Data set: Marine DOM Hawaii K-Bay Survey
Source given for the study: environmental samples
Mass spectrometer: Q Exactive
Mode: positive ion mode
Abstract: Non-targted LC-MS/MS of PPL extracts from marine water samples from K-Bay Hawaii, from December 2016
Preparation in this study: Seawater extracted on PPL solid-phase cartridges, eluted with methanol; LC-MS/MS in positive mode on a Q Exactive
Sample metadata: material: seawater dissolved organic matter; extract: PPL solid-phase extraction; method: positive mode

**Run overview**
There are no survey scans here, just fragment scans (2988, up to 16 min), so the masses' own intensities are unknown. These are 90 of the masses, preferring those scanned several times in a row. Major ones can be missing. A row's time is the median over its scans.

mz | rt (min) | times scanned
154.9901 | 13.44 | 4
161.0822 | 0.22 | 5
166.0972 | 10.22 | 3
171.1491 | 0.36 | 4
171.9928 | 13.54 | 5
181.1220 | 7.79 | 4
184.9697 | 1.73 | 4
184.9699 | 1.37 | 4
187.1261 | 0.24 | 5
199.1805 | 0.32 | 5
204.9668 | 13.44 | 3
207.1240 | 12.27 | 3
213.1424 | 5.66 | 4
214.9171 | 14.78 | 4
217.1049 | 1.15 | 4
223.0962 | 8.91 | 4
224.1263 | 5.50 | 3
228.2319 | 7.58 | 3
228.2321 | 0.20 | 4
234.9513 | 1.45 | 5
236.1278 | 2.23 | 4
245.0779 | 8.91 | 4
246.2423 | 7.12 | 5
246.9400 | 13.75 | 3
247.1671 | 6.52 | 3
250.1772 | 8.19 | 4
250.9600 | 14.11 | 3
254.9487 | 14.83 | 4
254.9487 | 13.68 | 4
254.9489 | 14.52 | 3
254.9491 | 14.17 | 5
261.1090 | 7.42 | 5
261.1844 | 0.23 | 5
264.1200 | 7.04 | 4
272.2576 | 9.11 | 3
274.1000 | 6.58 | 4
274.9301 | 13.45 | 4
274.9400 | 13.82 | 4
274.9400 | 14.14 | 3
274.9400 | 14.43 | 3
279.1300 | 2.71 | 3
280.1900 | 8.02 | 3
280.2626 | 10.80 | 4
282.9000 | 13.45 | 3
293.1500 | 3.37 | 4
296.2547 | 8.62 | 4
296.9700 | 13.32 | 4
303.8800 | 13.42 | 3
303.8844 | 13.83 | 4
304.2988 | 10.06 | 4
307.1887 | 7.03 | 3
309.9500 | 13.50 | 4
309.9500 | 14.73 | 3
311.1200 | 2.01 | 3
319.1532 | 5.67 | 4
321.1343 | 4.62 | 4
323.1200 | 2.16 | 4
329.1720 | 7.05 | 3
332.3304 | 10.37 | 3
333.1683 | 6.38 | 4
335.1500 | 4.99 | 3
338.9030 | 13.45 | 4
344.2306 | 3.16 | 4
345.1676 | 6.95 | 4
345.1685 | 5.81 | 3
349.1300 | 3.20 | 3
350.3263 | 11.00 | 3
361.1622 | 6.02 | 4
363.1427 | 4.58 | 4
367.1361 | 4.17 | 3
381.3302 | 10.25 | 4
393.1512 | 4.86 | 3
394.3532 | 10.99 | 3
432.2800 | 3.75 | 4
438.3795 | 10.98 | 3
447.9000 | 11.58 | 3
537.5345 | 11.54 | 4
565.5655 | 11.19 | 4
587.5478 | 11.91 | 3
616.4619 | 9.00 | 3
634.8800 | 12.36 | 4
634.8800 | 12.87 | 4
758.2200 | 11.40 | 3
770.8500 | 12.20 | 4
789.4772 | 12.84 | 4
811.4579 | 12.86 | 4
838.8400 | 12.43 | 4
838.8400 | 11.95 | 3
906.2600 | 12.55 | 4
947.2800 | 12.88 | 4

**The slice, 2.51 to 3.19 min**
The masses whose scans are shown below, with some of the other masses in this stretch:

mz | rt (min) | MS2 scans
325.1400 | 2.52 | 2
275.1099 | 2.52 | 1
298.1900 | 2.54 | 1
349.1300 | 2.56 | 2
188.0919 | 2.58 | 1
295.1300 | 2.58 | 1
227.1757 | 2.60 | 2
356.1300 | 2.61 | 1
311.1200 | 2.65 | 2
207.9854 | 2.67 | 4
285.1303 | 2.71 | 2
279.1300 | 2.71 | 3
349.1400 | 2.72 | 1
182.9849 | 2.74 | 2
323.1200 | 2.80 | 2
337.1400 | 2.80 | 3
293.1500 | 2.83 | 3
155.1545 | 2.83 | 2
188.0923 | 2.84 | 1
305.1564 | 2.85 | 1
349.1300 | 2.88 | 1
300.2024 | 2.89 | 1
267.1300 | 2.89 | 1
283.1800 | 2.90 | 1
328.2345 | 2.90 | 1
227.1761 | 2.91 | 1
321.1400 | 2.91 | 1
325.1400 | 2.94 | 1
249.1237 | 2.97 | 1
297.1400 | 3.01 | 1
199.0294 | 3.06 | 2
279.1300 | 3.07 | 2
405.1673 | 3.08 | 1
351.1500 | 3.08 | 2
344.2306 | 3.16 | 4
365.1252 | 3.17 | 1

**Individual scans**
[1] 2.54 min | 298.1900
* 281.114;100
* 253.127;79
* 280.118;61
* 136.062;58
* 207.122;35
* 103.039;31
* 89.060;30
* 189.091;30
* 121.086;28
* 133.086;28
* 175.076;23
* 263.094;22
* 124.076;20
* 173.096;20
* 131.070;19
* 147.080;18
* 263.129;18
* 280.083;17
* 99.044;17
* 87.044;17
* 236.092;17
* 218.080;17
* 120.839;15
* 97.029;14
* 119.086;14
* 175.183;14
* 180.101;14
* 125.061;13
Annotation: Low-mass fragments fit 133.086 C6H13O3+, 124.076 C7H10NO+, 121.086 C5H13O3+, 89.060 C4H9O2+, 87.044 C4H7O2+. Possible markers: 133.086 (polyethylene glycol unit), 89.060 (polyethylene glycol unit).

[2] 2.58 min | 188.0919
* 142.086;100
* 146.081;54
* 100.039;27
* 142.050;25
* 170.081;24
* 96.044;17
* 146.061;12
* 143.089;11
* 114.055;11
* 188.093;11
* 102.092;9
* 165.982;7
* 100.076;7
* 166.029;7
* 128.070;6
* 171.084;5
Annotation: Assigned ions: 146.081 C6H12NO3+, 142.086 C7H12NO2+. Ion C8H14NO4+, likely [M+H]+ of C8H13NO4; structure open. (p = 0.92)

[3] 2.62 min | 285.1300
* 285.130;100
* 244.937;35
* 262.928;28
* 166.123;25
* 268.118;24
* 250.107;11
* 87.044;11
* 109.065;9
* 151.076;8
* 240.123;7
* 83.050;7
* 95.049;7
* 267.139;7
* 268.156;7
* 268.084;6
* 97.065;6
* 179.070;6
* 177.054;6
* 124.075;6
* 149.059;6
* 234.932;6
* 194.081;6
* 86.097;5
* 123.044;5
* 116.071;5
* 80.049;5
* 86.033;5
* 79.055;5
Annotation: Low-mass fragments fit 116.071 C5H10NO2+, 109.065 C7H9O+, 97.065 C6H9O+, 87.044 C4H7O2+, 83.050 C5H7O+.

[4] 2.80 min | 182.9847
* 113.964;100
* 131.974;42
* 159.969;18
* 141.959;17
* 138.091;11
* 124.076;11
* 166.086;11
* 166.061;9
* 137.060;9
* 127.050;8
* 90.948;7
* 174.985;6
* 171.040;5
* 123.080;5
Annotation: Likely inorganic or metal-containing ion. This scan alone may not settle the call. (p = 0.78)

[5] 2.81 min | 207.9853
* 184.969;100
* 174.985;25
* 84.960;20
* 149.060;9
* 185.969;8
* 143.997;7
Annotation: Likely inorganic or metal-containing ion. (p = 0.80)

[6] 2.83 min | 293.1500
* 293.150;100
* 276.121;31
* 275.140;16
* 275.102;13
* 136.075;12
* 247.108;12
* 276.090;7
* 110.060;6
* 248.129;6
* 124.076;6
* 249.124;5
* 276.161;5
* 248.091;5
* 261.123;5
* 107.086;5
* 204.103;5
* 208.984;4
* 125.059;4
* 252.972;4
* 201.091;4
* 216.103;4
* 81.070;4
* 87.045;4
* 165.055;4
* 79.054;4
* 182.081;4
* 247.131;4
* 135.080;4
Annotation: Ion C15H21N2O4+, likely [M+H]+ of C15H20N2O4; structure open. This scan alone may not settle the call. (p = 0.74)

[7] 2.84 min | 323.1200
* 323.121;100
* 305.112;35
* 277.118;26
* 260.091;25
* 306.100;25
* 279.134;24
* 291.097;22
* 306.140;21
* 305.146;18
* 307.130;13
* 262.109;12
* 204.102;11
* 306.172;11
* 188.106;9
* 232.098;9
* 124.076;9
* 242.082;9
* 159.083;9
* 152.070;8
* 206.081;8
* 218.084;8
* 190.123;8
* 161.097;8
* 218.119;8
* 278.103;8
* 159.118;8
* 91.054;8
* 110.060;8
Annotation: Low-mass fragments fit 124.076 C7H10NO+, 110.060 C6H8NO+, 91.054 C7H7+. Possible markers: 91.054 (benzyl or tropylium).

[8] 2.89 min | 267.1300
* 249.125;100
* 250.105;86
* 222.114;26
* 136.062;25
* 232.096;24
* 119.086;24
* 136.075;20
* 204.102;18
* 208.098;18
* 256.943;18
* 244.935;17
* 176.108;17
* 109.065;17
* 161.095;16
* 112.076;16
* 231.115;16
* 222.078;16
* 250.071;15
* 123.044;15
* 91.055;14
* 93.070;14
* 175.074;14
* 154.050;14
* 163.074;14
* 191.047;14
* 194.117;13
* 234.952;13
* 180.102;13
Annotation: Mass differences fit NH3 to 250.105. Low-mass fragments fit 136.062 C5H6N5+, 112.076 C6H10NO+, 109.065 C7H9O+, 93.070 C7H9+. Possible markers: 136.062 (protonated adenine).

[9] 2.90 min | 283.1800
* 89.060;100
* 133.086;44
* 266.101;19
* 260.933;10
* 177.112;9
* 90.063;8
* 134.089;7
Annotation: Low-mass fragments fit 133.086 C6H13O3+, 89.060 C4H9O2+. Possible markers: 133.086 (polyethylene glycol unit), 89.060 (polyethylene glycol unit).

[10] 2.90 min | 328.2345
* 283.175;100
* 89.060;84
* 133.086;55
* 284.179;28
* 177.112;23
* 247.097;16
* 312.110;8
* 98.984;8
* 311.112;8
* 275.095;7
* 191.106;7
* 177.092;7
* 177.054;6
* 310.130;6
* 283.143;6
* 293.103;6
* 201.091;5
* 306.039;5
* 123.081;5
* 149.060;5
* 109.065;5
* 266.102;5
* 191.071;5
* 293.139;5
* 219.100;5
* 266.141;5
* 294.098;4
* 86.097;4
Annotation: Assigned product ions: 283.175 C12H27O7+, 177.112 C8H17O4+, 177.092 C11H13O2+, 133.086 C6H13O3+, 123.081 C8H11O+, 89.060 C4H9O2+. [M+NH4]+ of C14H30O7; best candidate, uncertain: CCOCCOCCOCCOCCOCCOCCO. (p = 0.56). Likely class: Organooxygen compounds.
Structure candidates for C14H30O7 [M+NH4]+, most likely first: CCOCCOCCOCCOCCOCCOCCO, p=0.56; none of these, p=0.44

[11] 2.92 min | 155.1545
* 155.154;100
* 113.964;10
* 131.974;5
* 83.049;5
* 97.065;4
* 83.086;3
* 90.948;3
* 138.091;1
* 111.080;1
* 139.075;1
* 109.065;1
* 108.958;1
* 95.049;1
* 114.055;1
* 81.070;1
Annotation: Low-mass fragments fit 83.086 C6H11+, 81.070 C6H9+.

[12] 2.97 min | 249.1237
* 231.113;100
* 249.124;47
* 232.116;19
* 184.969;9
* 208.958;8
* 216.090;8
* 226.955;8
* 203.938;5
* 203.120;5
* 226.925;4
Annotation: Best ion formula, uncertain: C13H17N2O3+. This scan alone may not settle the call. (p = 0.86).
Structure candidates for C13H16N2O3 [M+H]+, most likely first: CC1=C(N2CC2)C(=O)C(CCO)=C(N2CC2)C1=O, p=0.06; Cc1c(CO)c2c(n1C)C(=O)C=C(N(C)C)C2=O, p=0.06; none of these, p=0.88

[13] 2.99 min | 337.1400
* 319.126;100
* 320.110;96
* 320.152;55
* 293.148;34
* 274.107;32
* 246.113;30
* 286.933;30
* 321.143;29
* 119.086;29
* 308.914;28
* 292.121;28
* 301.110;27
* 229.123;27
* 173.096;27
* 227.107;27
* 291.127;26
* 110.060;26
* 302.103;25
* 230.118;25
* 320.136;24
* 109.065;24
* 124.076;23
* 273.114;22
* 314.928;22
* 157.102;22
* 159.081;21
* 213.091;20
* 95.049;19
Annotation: Mass differences fit H2O + NH3 to 302.103. Low-mass fragments fit 157.102 C12H13+, 124.076 C7H10NO+, 119.086 C9H11+, 109.065 C7H9O+, 95.049 C6H7O+.

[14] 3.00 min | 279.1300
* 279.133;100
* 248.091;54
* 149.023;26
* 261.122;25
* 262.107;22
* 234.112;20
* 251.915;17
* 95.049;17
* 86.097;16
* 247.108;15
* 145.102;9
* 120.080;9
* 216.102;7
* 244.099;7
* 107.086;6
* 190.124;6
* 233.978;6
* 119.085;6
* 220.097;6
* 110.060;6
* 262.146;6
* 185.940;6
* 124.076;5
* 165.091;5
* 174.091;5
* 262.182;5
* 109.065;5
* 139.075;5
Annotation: Reads as calcium adduct ion (CaC11H27O3S+). (p = 0.53)

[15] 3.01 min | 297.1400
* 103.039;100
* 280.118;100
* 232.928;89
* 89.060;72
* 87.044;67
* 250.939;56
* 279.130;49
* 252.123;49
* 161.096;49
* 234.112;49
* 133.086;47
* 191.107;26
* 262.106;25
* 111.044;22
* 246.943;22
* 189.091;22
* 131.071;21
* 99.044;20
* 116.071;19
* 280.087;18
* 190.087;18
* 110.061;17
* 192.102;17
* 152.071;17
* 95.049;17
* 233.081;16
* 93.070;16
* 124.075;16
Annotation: Mass differences fit H2O to 279.130. Low-mass fragments fit 110.061 C6H8NO+, 95.049 C6H7O+, 93.070 C7H9+, 89.060 C4H9O2+, 87.044 C4H7O2+. Possible markers: 89.060 (polyethylene glycol unit).

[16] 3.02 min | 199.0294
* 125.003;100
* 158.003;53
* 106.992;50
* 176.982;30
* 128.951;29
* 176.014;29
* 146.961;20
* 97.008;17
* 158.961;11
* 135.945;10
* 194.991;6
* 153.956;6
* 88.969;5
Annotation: Likely inorganic or metal-containing ion. This scan alone may not settle the call. (p = 0.78)

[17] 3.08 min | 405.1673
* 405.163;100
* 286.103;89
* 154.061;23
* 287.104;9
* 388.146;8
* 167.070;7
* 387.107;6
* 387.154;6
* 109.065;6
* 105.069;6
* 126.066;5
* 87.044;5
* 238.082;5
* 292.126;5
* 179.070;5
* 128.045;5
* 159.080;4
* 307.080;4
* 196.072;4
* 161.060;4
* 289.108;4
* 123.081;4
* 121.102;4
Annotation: Low-mass fragments fit 126.066 C5H8N3O+, 109.065 C7H9O+, 105.069 C8H9+, 87.044 C4H7O2+.

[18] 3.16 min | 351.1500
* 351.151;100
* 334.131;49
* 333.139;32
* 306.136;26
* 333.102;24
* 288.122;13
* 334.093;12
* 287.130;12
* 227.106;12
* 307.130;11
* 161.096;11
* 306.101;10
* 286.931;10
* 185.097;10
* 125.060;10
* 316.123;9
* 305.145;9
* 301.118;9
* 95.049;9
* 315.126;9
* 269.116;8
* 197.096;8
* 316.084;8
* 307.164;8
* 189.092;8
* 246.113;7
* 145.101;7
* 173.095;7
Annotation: Mass differences fit H2O to 333.139, CH2O2 to 305.145. Low-mass fragments fit 145.101 C11H13+, 125.060 C7H9O2+.

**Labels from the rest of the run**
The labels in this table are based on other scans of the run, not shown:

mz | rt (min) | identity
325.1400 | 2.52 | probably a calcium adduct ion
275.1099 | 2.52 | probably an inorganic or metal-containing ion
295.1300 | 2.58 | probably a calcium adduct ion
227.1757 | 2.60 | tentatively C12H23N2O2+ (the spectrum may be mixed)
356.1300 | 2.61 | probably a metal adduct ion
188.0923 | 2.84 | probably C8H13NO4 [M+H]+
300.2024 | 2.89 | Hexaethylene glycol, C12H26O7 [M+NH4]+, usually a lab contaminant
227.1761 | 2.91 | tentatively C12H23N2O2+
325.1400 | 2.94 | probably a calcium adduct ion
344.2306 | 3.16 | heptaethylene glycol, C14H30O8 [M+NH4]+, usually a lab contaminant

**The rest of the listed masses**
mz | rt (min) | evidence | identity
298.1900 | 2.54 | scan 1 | unknown
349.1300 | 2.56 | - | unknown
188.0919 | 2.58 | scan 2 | probably C8H13NO4 [M+H]+
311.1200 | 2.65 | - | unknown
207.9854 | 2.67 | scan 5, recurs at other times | probably an inorganic or metal-containing ion (perhaps background, or a peak's tail)
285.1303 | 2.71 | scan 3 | unknown
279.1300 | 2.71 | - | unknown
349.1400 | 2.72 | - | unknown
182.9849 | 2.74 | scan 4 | probably an inorganic or metal-containing ion
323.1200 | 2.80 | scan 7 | unknown
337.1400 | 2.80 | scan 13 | unknown
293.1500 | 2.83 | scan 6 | probably C15H20N2O4 [M+H]+
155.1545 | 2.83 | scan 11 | unknown
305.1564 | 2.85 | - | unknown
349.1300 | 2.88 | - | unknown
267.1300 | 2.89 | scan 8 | unknown
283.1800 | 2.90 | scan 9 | unknown
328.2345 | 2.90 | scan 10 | tentatively CCOCCOCCOCCOCCOCCOCCO, C14H30O7 [M+NH4]+, usually a lab contaminant
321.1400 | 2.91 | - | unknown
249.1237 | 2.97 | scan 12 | tentatively C13H17N2O3+
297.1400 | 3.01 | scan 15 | unknown
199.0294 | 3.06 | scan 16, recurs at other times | probably an inorganic or metal-containing ion (perhaps background, or a peak's tail)
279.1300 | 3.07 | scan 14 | probably a calcium adduct ion
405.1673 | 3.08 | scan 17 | unknown
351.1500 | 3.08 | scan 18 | unknown
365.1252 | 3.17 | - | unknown